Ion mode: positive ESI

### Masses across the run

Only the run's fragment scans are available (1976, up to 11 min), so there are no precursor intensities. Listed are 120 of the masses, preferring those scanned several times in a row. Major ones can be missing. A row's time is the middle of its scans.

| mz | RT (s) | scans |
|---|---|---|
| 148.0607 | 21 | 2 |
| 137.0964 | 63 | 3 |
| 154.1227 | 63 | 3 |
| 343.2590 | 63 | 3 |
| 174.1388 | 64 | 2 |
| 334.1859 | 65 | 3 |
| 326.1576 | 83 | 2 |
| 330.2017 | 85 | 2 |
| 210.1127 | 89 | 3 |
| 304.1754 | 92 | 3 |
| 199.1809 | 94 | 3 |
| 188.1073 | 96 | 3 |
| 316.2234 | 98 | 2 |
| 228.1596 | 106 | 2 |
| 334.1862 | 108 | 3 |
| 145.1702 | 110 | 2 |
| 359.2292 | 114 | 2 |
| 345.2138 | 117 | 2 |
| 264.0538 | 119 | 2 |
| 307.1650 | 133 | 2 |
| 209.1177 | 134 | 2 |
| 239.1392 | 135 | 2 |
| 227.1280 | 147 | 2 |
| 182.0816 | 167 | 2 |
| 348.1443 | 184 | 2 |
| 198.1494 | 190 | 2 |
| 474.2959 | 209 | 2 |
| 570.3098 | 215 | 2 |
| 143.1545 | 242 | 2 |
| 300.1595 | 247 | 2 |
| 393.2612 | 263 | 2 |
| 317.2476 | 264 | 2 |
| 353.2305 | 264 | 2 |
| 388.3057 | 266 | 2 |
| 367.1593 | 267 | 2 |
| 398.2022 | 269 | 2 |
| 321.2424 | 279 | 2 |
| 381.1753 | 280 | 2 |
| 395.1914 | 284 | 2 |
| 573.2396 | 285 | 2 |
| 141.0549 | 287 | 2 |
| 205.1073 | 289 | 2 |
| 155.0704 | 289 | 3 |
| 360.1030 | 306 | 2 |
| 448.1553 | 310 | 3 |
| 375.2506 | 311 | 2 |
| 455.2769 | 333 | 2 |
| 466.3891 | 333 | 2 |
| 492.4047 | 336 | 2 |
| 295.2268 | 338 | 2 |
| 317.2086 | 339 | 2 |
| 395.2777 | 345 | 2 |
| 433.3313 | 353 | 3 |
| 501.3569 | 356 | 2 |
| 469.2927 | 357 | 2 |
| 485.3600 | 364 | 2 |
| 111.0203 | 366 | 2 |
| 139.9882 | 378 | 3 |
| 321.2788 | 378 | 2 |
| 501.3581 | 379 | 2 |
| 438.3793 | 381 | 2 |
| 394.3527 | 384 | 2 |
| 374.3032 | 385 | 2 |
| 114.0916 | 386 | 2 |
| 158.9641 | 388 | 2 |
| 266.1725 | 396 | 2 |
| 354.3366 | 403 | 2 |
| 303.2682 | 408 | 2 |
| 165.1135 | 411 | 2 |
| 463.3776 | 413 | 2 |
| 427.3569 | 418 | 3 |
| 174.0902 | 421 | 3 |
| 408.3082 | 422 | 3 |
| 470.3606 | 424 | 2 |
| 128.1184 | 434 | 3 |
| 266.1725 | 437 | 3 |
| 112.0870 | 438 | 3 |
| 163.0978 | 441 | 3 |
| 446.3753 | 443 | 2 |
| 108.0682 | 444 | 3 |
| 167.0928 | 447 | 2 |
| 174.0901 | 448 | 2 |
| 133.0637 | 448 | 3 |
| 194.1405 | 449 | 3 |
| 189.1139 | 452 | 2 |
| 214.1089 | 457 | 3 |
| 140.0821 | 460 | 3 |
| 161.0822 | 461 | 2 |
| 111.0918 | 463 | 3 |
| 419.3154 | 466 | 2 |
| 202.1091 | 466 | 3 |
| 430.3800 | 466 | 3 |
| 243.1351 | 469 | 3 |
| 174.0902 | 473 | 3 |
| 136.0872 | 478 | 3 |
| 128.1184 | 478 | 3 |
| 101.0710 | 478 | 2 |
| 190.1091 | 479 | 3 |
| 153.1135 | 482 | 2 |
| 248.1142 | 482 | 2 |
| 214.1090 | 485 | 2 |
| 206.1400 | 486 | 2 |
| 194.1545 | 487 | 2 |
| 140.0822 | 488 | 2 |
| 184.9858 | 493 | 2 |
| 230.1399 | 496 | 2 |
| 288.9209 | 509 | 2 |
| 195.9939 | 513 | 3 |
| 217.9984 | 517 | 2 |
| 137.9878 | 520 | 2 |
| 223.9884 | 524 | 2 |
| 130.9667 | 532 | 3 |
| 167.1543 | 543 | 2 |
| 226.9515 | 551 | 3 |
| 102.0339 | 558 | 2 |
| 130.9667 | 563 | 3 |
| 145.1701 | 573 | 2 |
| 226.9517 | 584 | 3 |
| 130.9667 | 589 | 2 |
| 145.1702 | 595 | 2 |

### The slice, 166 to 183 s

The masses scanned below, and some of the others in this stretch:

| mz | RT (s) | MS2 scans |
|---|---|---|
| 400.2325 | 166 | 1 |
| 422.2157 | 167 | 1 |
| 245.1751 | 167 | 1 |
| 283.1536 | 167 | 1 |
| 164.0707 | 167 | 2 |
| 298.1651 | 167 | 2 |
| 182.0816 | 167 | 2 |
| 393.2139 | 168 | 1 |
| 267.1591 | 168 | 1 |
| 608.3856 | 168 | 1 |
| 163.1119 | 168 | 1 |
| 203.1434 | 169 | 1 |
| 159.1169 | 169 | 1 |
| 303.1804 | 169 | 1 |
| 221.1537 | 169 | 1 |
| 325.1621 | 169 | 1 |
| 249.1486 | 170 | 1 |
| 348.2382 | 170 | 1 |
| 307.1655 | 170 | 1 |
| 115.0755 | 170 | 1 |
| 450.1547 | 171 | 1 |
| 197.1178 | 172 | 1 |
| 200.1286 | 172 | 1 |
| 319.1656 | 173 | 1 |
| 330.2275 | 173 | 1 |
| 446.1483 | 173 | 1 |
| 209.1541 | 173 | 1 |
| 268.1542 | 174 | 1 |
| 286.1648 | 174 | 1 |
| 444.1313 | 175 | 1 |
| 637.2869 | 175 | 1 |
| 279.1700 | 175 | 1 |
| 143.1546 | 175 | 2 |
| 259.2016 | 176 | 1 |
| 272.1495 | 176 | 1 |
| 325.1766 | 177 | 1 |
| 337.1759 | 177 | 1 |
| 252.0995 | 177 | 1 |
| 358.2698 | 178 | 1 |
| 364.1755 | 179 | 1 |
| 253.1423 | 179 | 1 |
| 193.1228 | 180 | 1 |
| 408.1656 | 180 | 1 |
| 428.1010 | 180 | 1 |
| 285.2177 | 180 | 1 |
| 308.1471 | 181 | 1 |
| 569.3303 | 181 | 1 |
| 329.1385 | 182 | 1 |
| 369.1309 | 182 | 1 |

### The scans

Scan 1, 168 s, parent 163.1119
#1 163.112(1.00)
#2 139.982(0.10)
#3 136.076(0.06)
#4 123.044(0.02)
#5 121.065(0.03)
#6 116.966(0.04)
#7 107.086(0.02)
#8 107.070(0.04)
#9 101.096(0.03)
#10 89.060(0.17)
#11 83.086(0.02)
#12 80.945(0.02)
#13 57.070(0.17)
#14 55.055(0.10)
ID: Composition C11H15O+; not identified further. This scan alone may not settle the call.

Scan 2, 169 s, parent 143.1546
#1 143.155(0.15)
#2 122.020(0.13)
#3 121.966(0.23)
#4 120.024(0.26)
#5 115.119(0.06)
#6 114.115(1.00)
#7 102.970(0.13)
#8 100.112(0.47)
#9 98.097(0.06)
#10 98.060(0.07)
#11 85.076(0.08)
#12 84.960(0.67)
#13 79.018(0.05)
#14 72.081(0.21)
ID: Likely formula C8H18N2 ([M+H]+, ion C8H19N2+). Confidence 0.73.
Peaks:
- 72.081: C4H10N+ (C4H9N lost)
- 85.076: C4H9N2+ (C4H10 lost)
- 98.097: C6H12N+ (C2H7N lost)
- 100.112: C6H14N+ (C2H5N lost)
- 143.155: precursor

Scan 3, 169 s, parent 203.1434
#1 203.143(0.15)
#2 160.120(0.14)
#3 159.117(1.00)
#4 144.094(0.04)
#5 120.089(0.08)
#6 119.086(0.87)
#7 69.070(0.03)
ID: Composition C14H19O+; not identified further. Confidence 0.99.
Peaks:
- 119.086: C9H11+ (C5H8O lost)
- 159.117: C12H15+ (C2H4O lost)
- 203.143: precursor

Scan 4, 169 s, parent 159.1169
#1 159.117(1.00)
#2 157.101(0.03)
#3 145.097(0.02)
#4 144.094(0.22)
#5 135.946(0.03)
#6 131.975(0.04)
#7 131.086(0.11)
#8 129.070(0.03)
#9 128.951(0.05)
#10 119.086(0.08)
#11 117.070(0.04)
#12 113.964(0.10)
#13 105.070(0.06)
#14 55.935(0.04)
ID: Composition C12H15+; not identified further. May be an in-source fragment. Confidence 0.97.
Peaks:
- 105.070: C8H9+ (C4H6 lost)
- 117.070: C9H9+ (C3H6 lost)
- 119.086: C9H11+ (C3H4 lost)
- 129.070: C10H9+ (C2H6 lost)
- 131.086: C10H11+ (C2H4 lost)
- 144.094: C11H12+•
- 159.117: precursor

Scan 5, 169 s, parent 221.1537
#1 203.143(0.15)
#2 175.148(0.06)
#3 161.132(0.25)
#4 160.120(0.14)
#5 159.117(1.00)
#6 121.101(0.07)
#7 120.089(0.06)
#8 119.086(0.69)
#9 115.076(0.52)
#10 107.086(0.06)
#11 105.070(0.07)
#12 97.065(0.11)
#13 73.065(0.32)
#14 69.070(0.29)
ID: Composition C14H21O2+; not identified further. Confidence 1.00.
Peaks:
- 69.070: C5H9+ (C9H12O2 lost)
- 73.065: C4H9O+ (C10H12O lost)
- 97.065: C6H9O+ (C8H12O lost)
- 105.070: C8H9+ (C6H12O2 lost)
- 107.086: C8H11+ (C6H10O2 lost)
- 115.076: C6H11O2+ (C8H10 lost)
- 119.086: C9H11+ (C5H10O2 lost)
- 121.101: C9H13+ (C5H8O2 lost)
- 159.117: C12H15+ (C2H6O2 lost)
- 161.132: C12H17+ (C2H4O2 lost)
- 175.148: C13H19+ (CH2O2 lost)
- 203.143: C14H19O+ (H2O lost)

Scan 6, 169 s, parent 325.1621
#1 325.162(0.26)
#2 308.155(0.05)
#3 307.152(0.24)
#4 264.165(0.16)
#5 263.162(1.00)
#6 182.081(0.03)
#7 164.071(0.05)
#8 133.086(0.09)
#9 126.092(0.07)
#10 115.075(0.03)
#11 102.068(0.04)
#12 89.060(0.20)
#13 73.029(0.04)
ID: Likely formula C15H26O6 ([M+Na]+, ion C15H26NaO6+). Confidence 0.85.
Peaks:
- 73.029: C3H5O2+
- 89.060: C4H9O2+
- 133.086: C6H13O3+ (C9H13NaO3 lost)
- 263.162: C14H24NaO3+ (CH2O3 lost)
- 307.152: C15H24NaO5+ (H2O lost)
- 325.162: precursor

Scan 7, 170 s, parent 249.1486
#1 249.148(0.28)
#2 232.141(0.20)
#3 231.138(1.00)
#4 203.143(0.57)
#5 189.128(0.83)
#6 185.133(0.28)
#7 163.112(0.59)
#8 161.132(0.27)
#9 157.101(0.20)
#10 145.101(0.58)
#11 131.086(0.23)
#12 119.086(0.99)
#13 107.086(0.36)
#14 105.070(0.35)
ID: Composition C15H21O3+; not identified further. Confidence 1.00.
Peaks:
- 105.070: C8H9+ (C7H12O3 lost)
- 107.086: C8H11+ (C7H10O3 lost)
- 119.086: C9H11+ (C6H10O3 lost)
- 131.086: C10H11+ (C5H10O3 lost)
- 145.101: C11H13+ (C4H8O3 lost)
- 157.101: C12H13+ (C3H8O3 lost)
- 161.132: C12H17+ (C3H4O3 lost)
- 163.112: C11H15O+ (C4H6O2 lost)
- 185.133: C14H17+ (CH2O2 + H2O lost)
- 189.128: C13H17O+ (C2H4O2 lost)
- 203.143: C14H19O+ (CH2O2 lost)
- 231.138: C15H19O2+ (H2O lost)
- 249.148: precursor

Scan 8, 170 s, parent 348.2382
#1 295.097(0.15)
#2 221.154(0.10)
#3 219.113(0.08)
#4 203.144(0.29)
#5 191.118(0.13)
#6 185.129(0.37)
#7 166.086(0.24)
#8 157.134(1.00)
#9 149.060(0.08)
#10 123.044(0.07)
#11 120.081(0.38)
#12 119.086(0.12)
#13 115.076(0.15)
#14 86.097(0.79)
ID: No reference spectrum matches. Formula: undetermined. Small ions: 157.134 C8H17N2O+, 123.044 C7H7O2+, 120.081 C8H10N+, 119.086 C9H11+, 115.076 C6H11O2+, 86.097 C5H12N+. Commonly read as 120.081 (phenylalanine immonium), 86.097 (leucine or isoleucine immonium), though other structures fit.

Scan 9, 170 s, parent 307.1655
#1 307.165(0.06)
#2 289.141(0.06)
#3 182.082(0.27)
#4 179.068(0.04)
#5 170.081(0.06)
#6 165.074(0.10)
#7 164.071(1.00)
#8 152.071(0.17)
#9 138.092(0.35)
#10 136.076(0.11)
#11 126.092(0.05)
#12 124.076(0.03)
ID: Composition C16H23N2O4+; not identified further. Confidence 0.99.
Peaks:
- 126.092: C7H12NO+ (C9H11NO3 lost)
- 136.076: C8H10NO+ (C8H13NO3 lost)
- 138.092: C8H12NO+ (C8H11NO3 lost)
- 152.071: C8H10NO2+ (C8H13NO2 lost)
- 164.071: C9H10NO2+ (C7H13NO2 lost)
- 170.081: C8H12NO3+ (C8H11NO lost)
- 182.082: C9H12NO3+ (C7H11NO lost)
- 307.165: precursor

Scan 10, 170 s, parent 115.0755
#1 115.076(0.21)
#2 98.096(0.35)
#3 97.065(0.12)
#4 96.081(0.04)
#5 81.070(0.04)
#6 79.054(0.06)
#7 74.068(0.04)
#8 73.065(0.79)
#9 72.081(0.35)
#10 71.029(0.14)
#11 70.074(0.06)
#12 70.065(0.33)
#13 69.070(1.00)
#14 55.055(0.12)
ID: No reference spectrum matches. Formula: undetermined. Neutral losses: H2O to 97.065, C2H2O to 73.065, CH2O2 to 69.070, C2H4O2 to 55.055. Small ions: 97.065 C6H9O+, 73.065 C4H9O+, 70.065 C4H8N+, 69.070 C5H9+, 55.055 C4H7+. Commonly read as 70.065 (proline immonium), though other structures fit.

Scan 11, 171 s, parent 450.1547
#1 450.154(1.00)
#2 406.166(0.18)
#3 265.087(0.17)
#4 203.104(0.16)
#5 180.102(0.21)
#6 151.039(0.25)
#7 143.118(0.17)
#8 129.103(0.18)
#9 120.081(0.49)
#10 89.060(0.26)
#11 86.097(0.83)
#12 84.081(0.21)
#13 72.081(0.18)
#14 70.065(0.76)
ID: Likely formula C25H23NO7 ([M+H]+, ion C25H24NO7+). Confidence 0.75.
Peaks:
- 70.065: C4H8N+
- 72.081: C4H10N+
- 84.081: C5H10N+
- 86.097: C5H12N+
- 120.081: C8H10N+
- 151.039: C8H7O3+
- 180.102: C10H14NO2+
- 265.087: C17H13O3+ (C8H11NO4 lost)
- 406.166: C24H24NO5+ (CO2 lost)
- 450.154: precursor

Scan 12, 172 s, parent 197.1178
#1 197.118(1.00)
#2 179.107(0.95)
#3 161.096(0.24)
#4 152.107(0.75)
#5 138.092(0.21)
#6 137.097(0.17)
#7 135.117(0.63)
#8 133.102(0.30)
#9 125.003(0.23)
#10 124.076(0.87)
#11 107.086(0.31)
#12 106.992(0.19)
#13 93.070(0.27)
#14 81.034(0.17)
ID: Composition C11H17O3+; not identified further. Confidence 0.92.
Candidates for C11H16O3 [M+H]+, with the chance of each:
- 0.19 Loliolide, CC1(C)CC(O)CC2(C)OC(=O)C=C12
- 0.81 not listed
Peaks:
- 81.034: C5H5O+ (C6H12O2 lost)
- 93.070: C7H9+ (C4H8O3 lost)
- 107.086: C8H11+ (C3H6O3 lost)
- 133.102: C10H13+ (CH2O2 + H2O lost)
- 135.117: C10H15+ (CH2O3 lost)
- 137.097: C9H13O+ (C2H4O2 lost)
- 161.096: C11H13O+ (2 H2O lost)
- 179.107: C11H15O2+ (H2O lost)
- 197.118: precursor

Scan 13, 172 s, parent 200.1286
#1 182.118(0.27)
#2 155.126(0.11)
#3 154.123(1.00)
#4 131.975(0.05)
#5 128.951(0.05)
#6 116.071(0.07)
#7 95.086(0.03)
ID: Likely formula C10H17NO3 ([M+H]+, ion C10H18NO3+). Confidence 0.76.
Peaks:
- 116.071: C5H10NO2+ (C5H8O lost)
- 154.123: C9H16NO+ (CH2O2 lost)
- 182.118: C10H16NO2+ (H2O lost)

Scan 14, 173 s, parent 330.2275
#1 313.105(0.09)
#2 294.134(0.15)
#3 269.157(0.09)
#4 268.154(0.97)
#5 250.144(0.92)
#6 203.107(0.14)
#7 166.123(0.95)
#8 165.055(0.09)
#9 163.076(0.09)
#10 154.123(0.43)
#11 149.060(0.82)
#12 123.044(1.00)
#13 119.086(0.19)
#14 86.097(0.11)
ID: Best ion formula, uncertain: C17H32NO5+. This spectrum alone may not be enough to confirm it. Confidence 0.55.
Peaks:
- 86.097: C5H12N+
- 119.086: C9H11+
- 123.044: C7H7O2+
- 149.060: C9H9O2+
- 154.123: C9H16NO+ (C8H16O4 lost)
- 163.076: C10H11O2+
- 165.055: C9H9O3+
- 166.123: C10H16NO+ (C7H16O4 lost)
- 250.144: C14H20NO3+
- 268.154: C14H22NO4+

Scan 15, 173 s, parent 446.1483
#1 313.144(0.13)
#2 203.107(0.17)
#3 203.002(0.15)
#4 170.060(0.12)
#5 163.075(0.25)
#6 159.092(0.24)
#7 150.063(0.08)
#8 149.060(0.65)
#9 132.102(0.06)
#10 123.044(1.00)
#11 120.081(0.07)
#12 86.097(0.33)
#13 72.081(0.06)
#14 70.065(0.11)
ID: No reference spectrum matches. Formula candidates: C22H25ClN3O5+ 0.14. Small ions: 159.092 C10H11N2+, 132.102 C6H14NO2+, 123.044 C7H7O2+, 120.081 C8H10N+, 86.097 C5H12N+, 72.081 C4H10N+, 70.065 C4H8N+. Commonly read as 159.092 (tryptophan immonium), 86.097 (leucine or isoleucine immonium), though other structures fit.

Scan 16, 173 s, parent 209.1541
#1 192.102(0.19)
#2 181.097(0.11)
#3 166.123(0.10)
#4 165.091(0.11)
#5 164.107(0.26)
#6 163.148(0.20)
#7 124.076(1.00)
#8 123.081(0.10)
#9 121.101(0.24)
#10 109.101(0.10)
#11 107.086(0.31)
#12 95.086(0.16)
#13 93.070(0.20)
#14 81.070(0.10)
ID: Likely formula C13H20O2 ([M+H]+, ion C13H21O2+). Some main peaks are unassigned, so the spectrum may be mixed.

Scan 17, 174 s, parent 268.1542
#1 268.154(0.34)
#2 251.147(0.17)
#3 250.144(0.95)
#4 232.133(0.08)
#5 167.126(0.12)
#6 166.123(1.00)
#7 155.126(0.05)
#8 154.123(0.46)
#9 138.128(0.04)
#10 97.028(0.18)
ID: Composition C14H22NO4+; not identified further. Confidence 0.99.
Peaks:
- 97.028: C5H5O2+ (C9H17NO2 lost)
- 138.128: C9H16N+ (C5H6O4 lost)
- 154.123: C9H16NO+ (C5H6O3 lost)
- 166.123: C10H16NO+ (C4H6O3 lost)
- 232.133: C14H18NO2+ (2 H2O lost)
- 250.144: C14H20NO3+ (H2O lost)
- 268.154: precursor

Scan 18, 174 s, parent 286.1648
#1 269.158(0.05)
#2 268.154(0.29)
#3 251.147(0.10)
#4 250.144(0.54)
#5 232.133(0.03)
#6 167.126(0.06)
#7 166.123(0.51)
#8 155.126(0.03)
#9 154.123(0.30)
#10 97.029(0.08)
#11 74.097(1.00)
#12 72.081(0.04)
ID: Likely formula C14H23NO5 ([M+H]+, ion C14H24NO5+). Confidence 0.92.
Peaks:
- 72.081: C4H10N+
- 74.097: C4H12N+
- 97.029: C5H5O2+ (C9H19NO3 lost)
- 154.123: C9H16NO+ (C5H8O4 lost)
- 166.123: C10H16NO+ (C4H8O4 lost)
- 250.144: C14H20NO3+ (2 H2O lost)
- 268.154: C14H22NO4+ (H2O lost)

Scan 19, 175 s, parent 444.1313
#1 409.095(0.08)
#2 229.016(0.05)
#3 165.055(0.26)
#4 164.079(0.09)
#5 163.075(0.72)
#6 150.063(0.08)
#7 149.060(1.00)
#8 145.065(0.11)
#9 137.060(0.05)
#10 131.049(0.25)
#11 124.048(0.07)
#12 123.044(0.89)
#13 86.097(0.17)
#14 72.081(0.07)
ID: Likely formula C19H22O9S ([M+NH4]+, ion C19H26NO9S+). Confidence 0.98. Class: Diarylheptanoids.
Peaks:
- 123.044: C7H7O2+
- 131.049: C9H7O+
- 137.060: C8H9O2+
- 145.065: C10H9O+
- 149.060: C9H9O2+
- 163.075: C10H11O2+
- 165.055: C9H9O3+
- 229.016: C9H9O5S+
- 409.095: C19H21O8S+ (H2O + NH3 lost)

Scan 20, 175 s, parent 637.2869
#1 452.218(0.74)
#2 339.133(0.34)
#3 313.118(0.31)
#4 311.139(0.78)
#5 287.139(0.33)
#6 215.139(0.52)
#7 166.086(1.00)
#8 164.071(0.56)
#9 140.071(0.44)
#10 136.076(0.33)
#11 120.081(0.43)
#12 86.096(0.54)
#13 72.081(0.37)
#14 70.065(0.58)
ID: Likely formula C33H40N4O9 ([M+H]+, ion C33H41N4O9+). Confidence 0.90.
Peaks:
- 70.065: C4H8N+
- 72.081: C4H10N+
- 86.096: C5H12N+
- 120.081: C8H10N+
- 136.076: C8H10NO+
- 140.071: C7H10NO2+
- 164.071: C9H10NO2+
- 166.086: C9H12NO2+
- 215.139: C10H19N2O3+
- 287.139: C16H19N2O3+
- 311.139: C18H19N2O3+
- 313.118: C17H17N2O4+
- 339.133: C19H19N2O4+
- 452.218: C25H30N3O5+ (C8H11NO4 lost)

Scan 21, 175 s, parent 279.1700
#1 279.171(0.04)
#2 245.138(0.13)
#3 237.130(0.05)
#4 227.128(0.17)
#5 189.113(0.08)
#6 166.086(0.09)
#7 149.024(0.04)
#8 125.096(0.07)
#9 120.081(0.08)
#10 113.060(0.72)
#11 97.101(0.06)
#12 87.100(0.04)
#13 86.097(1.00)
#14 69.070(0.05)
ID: Likely formula C15H22N2O3 ([M+H]+, ion C15H23N2O3+). Confidence 0.97.
Candidates for C15H22N2O3 [M+H]+, with the chance of each:
- 0.06 H-Leu-Phe-OH, CC(C)CC(N)C(=O)NC(Cc1ccccc1)C(=O)O
- 0.04 H-Ile-Phe, CCC(C)C(N)C(=O)NC(Cc1ccccc1)C(=O)O
- 0.90 not listed
Peaks:
- 69.070: C5H9+
- 86.097: C5H12N+ (C10H11NO3 lost)
- 97.101: C7H13+ (C8H10N2O3 lost)
- 113.060: C6H9O2+ (C9H14N2O lost)
- 120.081: C8H10N+ (C7H13NO3 lost)
- 125.096: C8H13O+ (C7H10N2O2 lost)
- 149.024: C8H5O3+ (C7H18N2 lost)
- 166.086: C9H12NO2+ (C6H11NO lost)
- 279.171: precursor

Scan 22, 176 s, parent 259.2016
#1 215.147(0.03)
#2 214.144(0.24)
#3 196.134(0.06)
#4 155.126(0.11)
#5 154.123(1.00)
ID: Best ion formula, uncertain: C13H27N2O3+. Confidence 0.83.
Candidates for C13H23NO3 [M+NH4]+, with the chance of each:
- 0.49 2-[1-[(butanoylamino)methyl]cyclohexyl]acetic acid, CCCC(=O)NCC1(CC(=O)O)CCCCC1
- 0.03 2-[1-[(2-methylpropanoylamino)methyl]cyclohexyl]acetic acid, CC(C)C(=O)NCC1(CC(=O)O)CCCCC1
- 0.48 not listed
Peaks:
- 154.123: C9H16NO+ (C4H11NO2 lost)
- 196.134: C11H18NO2+
- 214.144: C11H20NO3+ (C2H7N lost)

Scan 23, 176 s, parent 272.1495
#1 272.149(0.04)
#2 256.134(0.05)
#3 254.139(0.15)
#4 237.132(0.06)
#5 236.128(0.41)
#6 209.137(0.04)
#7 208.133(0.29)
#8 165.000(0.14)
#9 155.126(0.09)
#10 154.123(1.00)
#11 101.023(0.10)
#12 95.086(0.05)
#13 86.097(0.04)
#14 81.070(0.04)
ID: Likely formula C13H21NO5 ([M+H]+, ion C13H22NO5+). Confidence 0.97.
Candidates for C13H21NO5 [M+H]+, with the chance of each:
- 0.20 O=C(O)CCC(=O)NCC1(CC(=O)O)CCCCC1 (in silico)
- 0.80 not listed
Peaks:
- 95.086: C7H11+ (C6H11NO5 lost)
- 101.023: C4H5O3+ (C9H17NO2 lost)
- 154.123: C9H16NO+ (C4H6O4 lost)
- 208.133: C12H18NO2+ (CH2O2 + H2O lost)
- 236.128: C13H18NO3+ (2 H2O lost)
- 254.139: C13H20NO4+ (H2O lost)
- 272.149: precursor

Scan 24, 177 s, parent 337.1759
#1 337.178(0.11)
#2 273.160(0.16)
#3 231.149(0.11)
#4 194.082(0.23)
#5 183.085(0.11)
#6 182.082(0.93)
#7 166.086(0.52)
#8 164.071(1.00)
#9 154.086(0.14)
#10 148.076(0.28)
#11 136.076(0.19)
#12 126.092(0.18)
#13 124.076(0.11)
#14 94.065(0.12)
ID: Likely formula C17H24N2O5 ([M+H]+, ion C17H25N2O5+). Confidence 0.81.
Peaks:
- 94.065: C6H8N+
- 124.076: C7H10NO+
- 126.092: C7H12NO+
- 136.076: C8H10NO+
- 148.076: C9H10NO+ (C8H15NO4 lost)
- 154.086: C8H12NO2+ (C9H13NO3 lost)
- 164.071: C9H10NO2+ (C8H15NO3 lost)
- 166.086: C9H12NO2+ (C8H13NO3 lost)
- 182.082: C9H12NO3+ (C8H13NO2 lost)
- 194.082: C10H12NO3+ (C7H13NO2 lost)
- 231.149: C14H19N2O+ (C3H6O4 lost)
- 273.160: C16H21N2O2+ (CH2O2 + H2O lost)
- 337.178: precursor

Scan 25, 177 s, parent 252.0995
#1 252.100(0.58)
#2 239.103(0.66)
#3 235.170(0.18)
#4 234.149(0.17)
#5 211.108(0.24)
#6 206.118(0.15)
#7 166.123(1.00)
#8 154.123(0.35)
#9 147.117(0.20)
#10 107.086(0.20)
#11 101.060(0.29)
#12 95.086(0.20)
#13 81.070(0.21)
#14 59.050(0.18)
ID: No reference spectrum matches. Formula: undetermined. Neutral losses: H3PO4 to 154.123. Small ions: 154.123 C9H16NO+, 107.086 C8H11+, 101.060 C5H9O2+, 95.086 C7H11+, 81.070 C6H9+, 59.050 C3H7O+.

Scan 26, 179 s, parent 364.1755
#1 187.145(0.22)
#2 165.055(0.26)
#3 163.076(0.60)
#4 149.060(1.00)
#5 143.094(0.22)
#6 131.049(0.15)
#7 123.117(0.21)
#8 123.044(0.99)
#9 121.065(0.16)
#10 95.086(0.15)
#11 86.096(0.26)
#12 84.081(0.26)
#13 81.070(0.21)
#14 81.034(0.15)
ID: Composition C19H26NO6+; not identified further. Confidence 0.99.
Peaks:
- 81.034: C5H5O+
- 81.070: C6H9+
- 95.086: C7H11+
- 121.065: C8H9O+
- 123.044: C7H7O2+
- 123.117: C9H15+
- 131.049: C9H7O+
- 149.060: C9H9O2+
- 163.076: C10H11O2+
- 165.055: C9H9O3+ (C10H17NO3 lost)

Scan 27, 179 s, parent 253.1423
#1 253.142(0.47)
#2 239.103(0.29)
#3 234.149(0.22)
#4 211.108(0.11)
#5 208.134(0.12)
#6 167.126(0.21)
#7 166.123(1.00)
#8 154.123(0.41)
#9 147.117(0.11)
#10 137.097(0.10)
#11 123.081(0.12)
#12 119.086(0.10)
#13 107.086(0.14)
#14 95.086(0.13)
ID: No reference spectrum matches. Formula: undetermined. Small ions: 147.117 C11H15+, 137.097 C9H13O+, 123.081 C8H11O+, 119.086 C9H11+, 107.086 C8H11+, 95.086 C7H11+.

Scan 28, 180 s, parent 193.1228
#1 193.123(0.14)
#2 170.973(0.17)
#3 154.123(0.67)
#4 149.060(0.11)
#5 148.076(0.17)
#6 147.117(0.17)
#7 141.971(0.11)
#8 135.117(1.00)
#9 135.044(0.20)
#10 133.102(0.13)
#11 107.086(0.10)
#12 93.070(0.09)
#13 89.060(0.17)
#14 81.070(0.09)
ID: Composition C12H17O2+; not identified further. Confidence 0.92.
Peaks:
- 81.070: C6H9+ (C6H8O2 lost)
- 93.070: C7H9+ (C5H8O2 lost)
- 107.086: C8H11+ (C4H6O2 lost)
- 133.102: C10H13+ (C2H4O2 lost)
- 135.044: C8H7O2+ (C4H10 lost)
- 135.117: C10H15+ (C2H2O2 lost)
- 147.117: C11H15+ (CH2O2 lost)
- 149.060: C9H9O2+ (C3H8 lost)
- 193.123: precursor

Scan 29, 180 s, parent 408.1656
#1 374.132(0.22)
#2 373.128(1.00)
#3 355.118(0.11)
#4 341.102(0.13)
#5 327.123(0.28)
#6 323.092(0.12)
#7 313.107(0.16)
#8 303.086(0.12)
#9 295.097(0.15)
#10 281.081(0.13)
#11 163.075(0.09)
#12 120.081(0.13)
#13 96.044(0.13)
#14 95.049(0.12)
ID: Likely formula C20H22O8 ([M+NH4]+, ion C20H26NO8+). Confidence 0.96.
Peaks:
- 95.049: C6H7O+
- 163.075: C10H11O2+
- 281.081: C17H13O4+
- 295.097: C18H15O4+
- 303.086: C16H15O6+ (C4H11NO2 lost)
- 313.107: C18H17O5+
- 323.092: C19H15O5+
- 327.123: C19H19O5+
- 341.102: C19H17O6+
- 355.118: C20H19O6+ (2 H2O + NH3 lost)
- 373.128: C20H21O7+ (H2O + NH3 lost)

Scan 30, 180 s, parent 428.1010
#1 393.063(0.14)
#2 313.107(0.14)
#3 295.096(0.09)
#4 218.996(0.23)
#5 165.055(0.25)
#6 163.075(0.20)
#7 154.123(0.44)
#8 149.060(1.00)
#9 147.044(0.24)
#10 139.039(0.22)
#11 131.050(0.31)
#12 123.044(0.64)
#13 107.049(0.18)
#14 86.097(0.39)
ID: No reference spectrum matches. Formula candidates: C18H22NO9S+ 0.57; C21H19ClN3O5+ 0.35. If C18H22NO9S+: assigned product ions: 393.063 C18H17O8S+, 218.996 C7H7O6S+, 165.055 C9H9O3+, 163.075 C10H11O2+, 154.123 C9H16NO+, 149.060 C9H9O2+, 147.044 C9H7O2+, 139.039 C7H7O3+, 131.050 C9H7O+, 123.044 C7H7O2+, 107.049 C7H7O+. Neutral losses: H2O + NH3 to 393.063.

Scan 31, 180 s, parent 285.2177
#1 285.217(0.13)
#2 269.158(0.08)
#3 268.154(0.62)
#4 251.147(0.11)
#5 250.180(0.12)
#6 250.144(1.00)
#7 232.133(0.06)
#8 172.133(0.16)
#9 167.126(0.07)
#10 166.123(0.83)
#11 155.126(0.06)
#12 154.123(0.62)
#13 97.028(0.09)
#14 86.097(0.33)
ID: Likely formula C15H28N2O3 ([M+H]+, ion C15H29N2O3+). Confidence 0.93.
Candidates for C15H28N2O3 [M+H]+, with the chance of each:
- 0.32 CC(C)CC(N)C(=O)NCC1(CC(=O)O)CCCCC1
- 0.68 not listed
Peaks:
- 86.097: C5H12N+ (C10H17NO3 lost)
- 97.028: C5H5O2+ (C10H24N2O lost)
- 154.123: C9H16NO+ (C6H13NO2 lost)
- 166.123: C10H16NO+ (C5H13NO2 lost)
- 172.133: C9H18NO2+ (C6H11NO lost)
- 250.180: C15H24NO2+ (H2O + NH3 lost)
- 285.217: precursor

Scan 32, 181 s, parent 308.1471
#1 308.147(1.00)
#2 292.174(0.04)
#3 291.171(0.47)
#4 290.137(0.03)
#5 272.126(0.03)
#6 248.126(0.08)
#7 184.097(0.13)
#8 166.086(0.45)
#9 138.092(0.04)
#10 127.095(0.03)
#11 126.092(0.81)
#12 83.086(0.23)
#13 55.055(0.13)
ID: Likely formula C14H23NO5 ([M+Na]+, ion C14H23NNaO5+). Another ion of the same compound would help confirm this. Confidence 0.85.
Peaks:
- 55.055: C4H7+
- 83.086: C6H11+
- 126.092: C7H12NO+ (C7H11NaO4 lost)
- 138.092: C8H12NO+ (C6H11NaO4 lost)
- 166.086: C9H12NO2+ (C5H11NaO3 lost)
- 184.097: C9H14NO3+ (C5H9NaO2 lost)
- 248.126: C12H19NNaO3+ (C2H4O2 lost)
- 308.147: precursor

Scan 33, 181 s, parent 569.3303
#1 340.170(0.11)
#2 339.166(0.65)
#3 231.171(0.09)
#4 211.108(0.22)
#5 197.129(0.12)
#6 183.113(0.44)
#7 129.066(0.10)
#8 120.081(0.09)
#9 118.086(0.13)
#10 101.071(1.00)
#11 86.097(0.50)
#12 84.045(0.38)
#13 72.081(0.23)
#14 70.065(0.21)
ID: Likely formula C26H44N6O8 ([M+H]+, ion C26H45N6O8+). Confidence 0.93.
Candidates for C26H44N6O8 [M+H]+, with the chance of each:
- 0.06 CCC(C)C(NC(=O)C(CCC(N)=O)NC(=O)C(NC(=O)C1CCC(=O)N1)C(C)C)C(=O)NC(C(=O)O)C(C)C (in silico)
- 0.05 CC(C)CC(NC(=O)C(CCC(N)=O)NC(=O)C(NC(=O)C1CCC(=O)N1)C(C)C)C(=O)NC(C(=O)O)C(C)C (in silico)
- 0.89 not listed
Peaks:
- 70.065: C4H8N+
- 72.081: C4H10N+
- 84.045: C4H6NO+
- 86.097: C5H12N+
- 101.071: C4H9N2O+
- 118.086: C5H12NO2+
- 120.081: C8H10N+
- 129.066: C5H9N2O2+
- 183.113: C9H15N2O2+
- 197.129: C10H17N2O2+
- 211.108: C10H15N2O3+
- 231.171: C11H23N2O3+
- 339.166: C15H23N4O5+

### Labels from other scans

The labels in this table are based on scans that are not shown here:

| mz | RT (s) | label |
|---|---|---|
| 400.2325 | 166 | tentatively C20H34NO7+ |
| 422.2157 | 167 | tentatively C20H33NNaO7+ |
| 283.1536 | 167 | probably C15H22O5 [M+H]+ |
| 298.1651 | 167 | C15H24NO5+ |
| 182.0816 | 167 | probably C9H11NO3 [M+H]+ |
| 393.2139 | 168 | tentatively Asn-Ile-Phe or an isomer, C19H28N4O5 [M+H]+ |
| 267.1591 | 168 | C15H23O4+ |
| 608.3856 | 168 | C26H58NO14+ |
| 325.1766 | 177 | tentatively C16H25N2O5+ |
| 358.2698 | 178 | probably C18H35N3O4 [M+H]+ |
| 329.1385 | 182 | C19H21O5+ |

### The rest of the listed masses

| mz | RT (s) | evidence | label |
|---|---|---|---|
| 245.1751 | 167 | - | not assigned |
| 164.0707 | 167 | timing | probably [M+H-H2O]+ of the molecule that gives 182.0816 (C9H11NO3) |
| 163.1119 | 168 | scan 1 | probably C11H15O+ |
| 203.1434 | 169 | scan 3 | C14H19O+ |
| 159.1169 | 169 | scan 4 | probably C12H15+ |
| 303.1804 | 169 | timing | probably [M+H]+ of the molecule that gives 325.1621 (C15H26O6) |
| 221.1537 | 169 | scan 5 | C14H21O2+ |
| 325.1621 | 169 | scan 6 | probably C15H26O6 [M+Na]+ |
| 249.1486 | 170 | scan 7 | C15H21O3+ |
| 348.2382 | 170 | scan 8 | not assigned |
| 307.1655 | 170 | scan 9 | C16H23N2O4+ |
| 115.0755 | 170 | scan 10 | not assigned |
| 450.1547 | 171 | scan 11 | probably C25H23NO7 [M+H]+ |
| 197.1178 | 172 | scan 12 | C11H17O3+ |
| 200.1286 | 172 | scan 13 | probably C10H17NO3 [M+H]+ |
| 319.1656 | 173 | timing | probably [M+H-H2O]+ of the molecule that gives 337.1759 (C17H24N2O5) |
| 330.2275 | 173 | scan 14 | tentatively C17H32NO5+ |
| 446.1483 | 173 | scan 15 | not assigned |
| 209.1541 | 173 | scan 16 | probably C13H20O2 [M+H]+ (the spectrum may be mixed) |
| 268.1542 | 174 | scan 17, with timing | probably [M+H-H2O]+ of the molecule that gives 286.1648 (C14H23NO5) |
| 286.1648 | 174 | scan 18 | probably C14H23NO5 [M+H]+ |
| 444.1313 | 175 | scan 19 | probably C19H22O9S [M+NH4]+ |
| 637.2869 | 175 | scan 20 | probably C33H40N4O9 [M+H]+ |
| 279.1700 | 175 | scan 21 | probably C15H22N2O3 [M+H]+ |
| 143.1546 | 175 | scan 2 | probably C8H18N2 [M+H]+ |
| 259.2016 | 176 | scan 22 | tentatively C13H27N2O3+ |
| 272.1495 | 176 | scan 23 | probably C13H21NO5 [M+H]+ |
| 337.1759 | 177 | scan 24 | probably C17H24N2O5 [M+H]+ |
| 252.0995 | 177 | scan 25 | not assigned |
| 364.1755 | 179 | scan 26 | C19H26NO6+ |
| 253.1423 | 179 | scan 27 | not assigned |
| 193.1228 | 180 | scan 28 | C12H17O2+ |
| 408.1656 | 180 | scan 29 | probably C20H22O8 [M+NH4]+ |
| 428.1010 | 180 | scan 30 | not assigned |
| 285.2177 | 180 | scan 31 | probably C15H28N2O3 [M+H]+ |
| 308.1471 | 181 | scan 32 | probably C14H23NO5 [M+Na]+ |
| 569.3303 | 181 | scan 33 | probably C26H44N6O8 [M+H]+ |
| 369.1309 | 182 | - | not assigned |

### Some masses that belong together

- At 167 s, 2 masses probably come from one molecule, C9H11NO3: 182.0816 [M+H]+ and 164.0707 [M+H-H2O]+.
- At 169 s, 2 masses probably come from one molecule, C15H26O6: 325.1621 [M+Na]+ and 303.1804 [M+H]+.
- At 174 s, 2 masses probably come from one molecule, C14H23NO5: 286.1648 [M+H]+ and 268.1542 [M+H-H2O]+.
- At 177 s, 2 masses probably come from one molecule, C17H24N2O5: 337.1759 [M+H]+ and 319.1656 [M+H-H2O]+.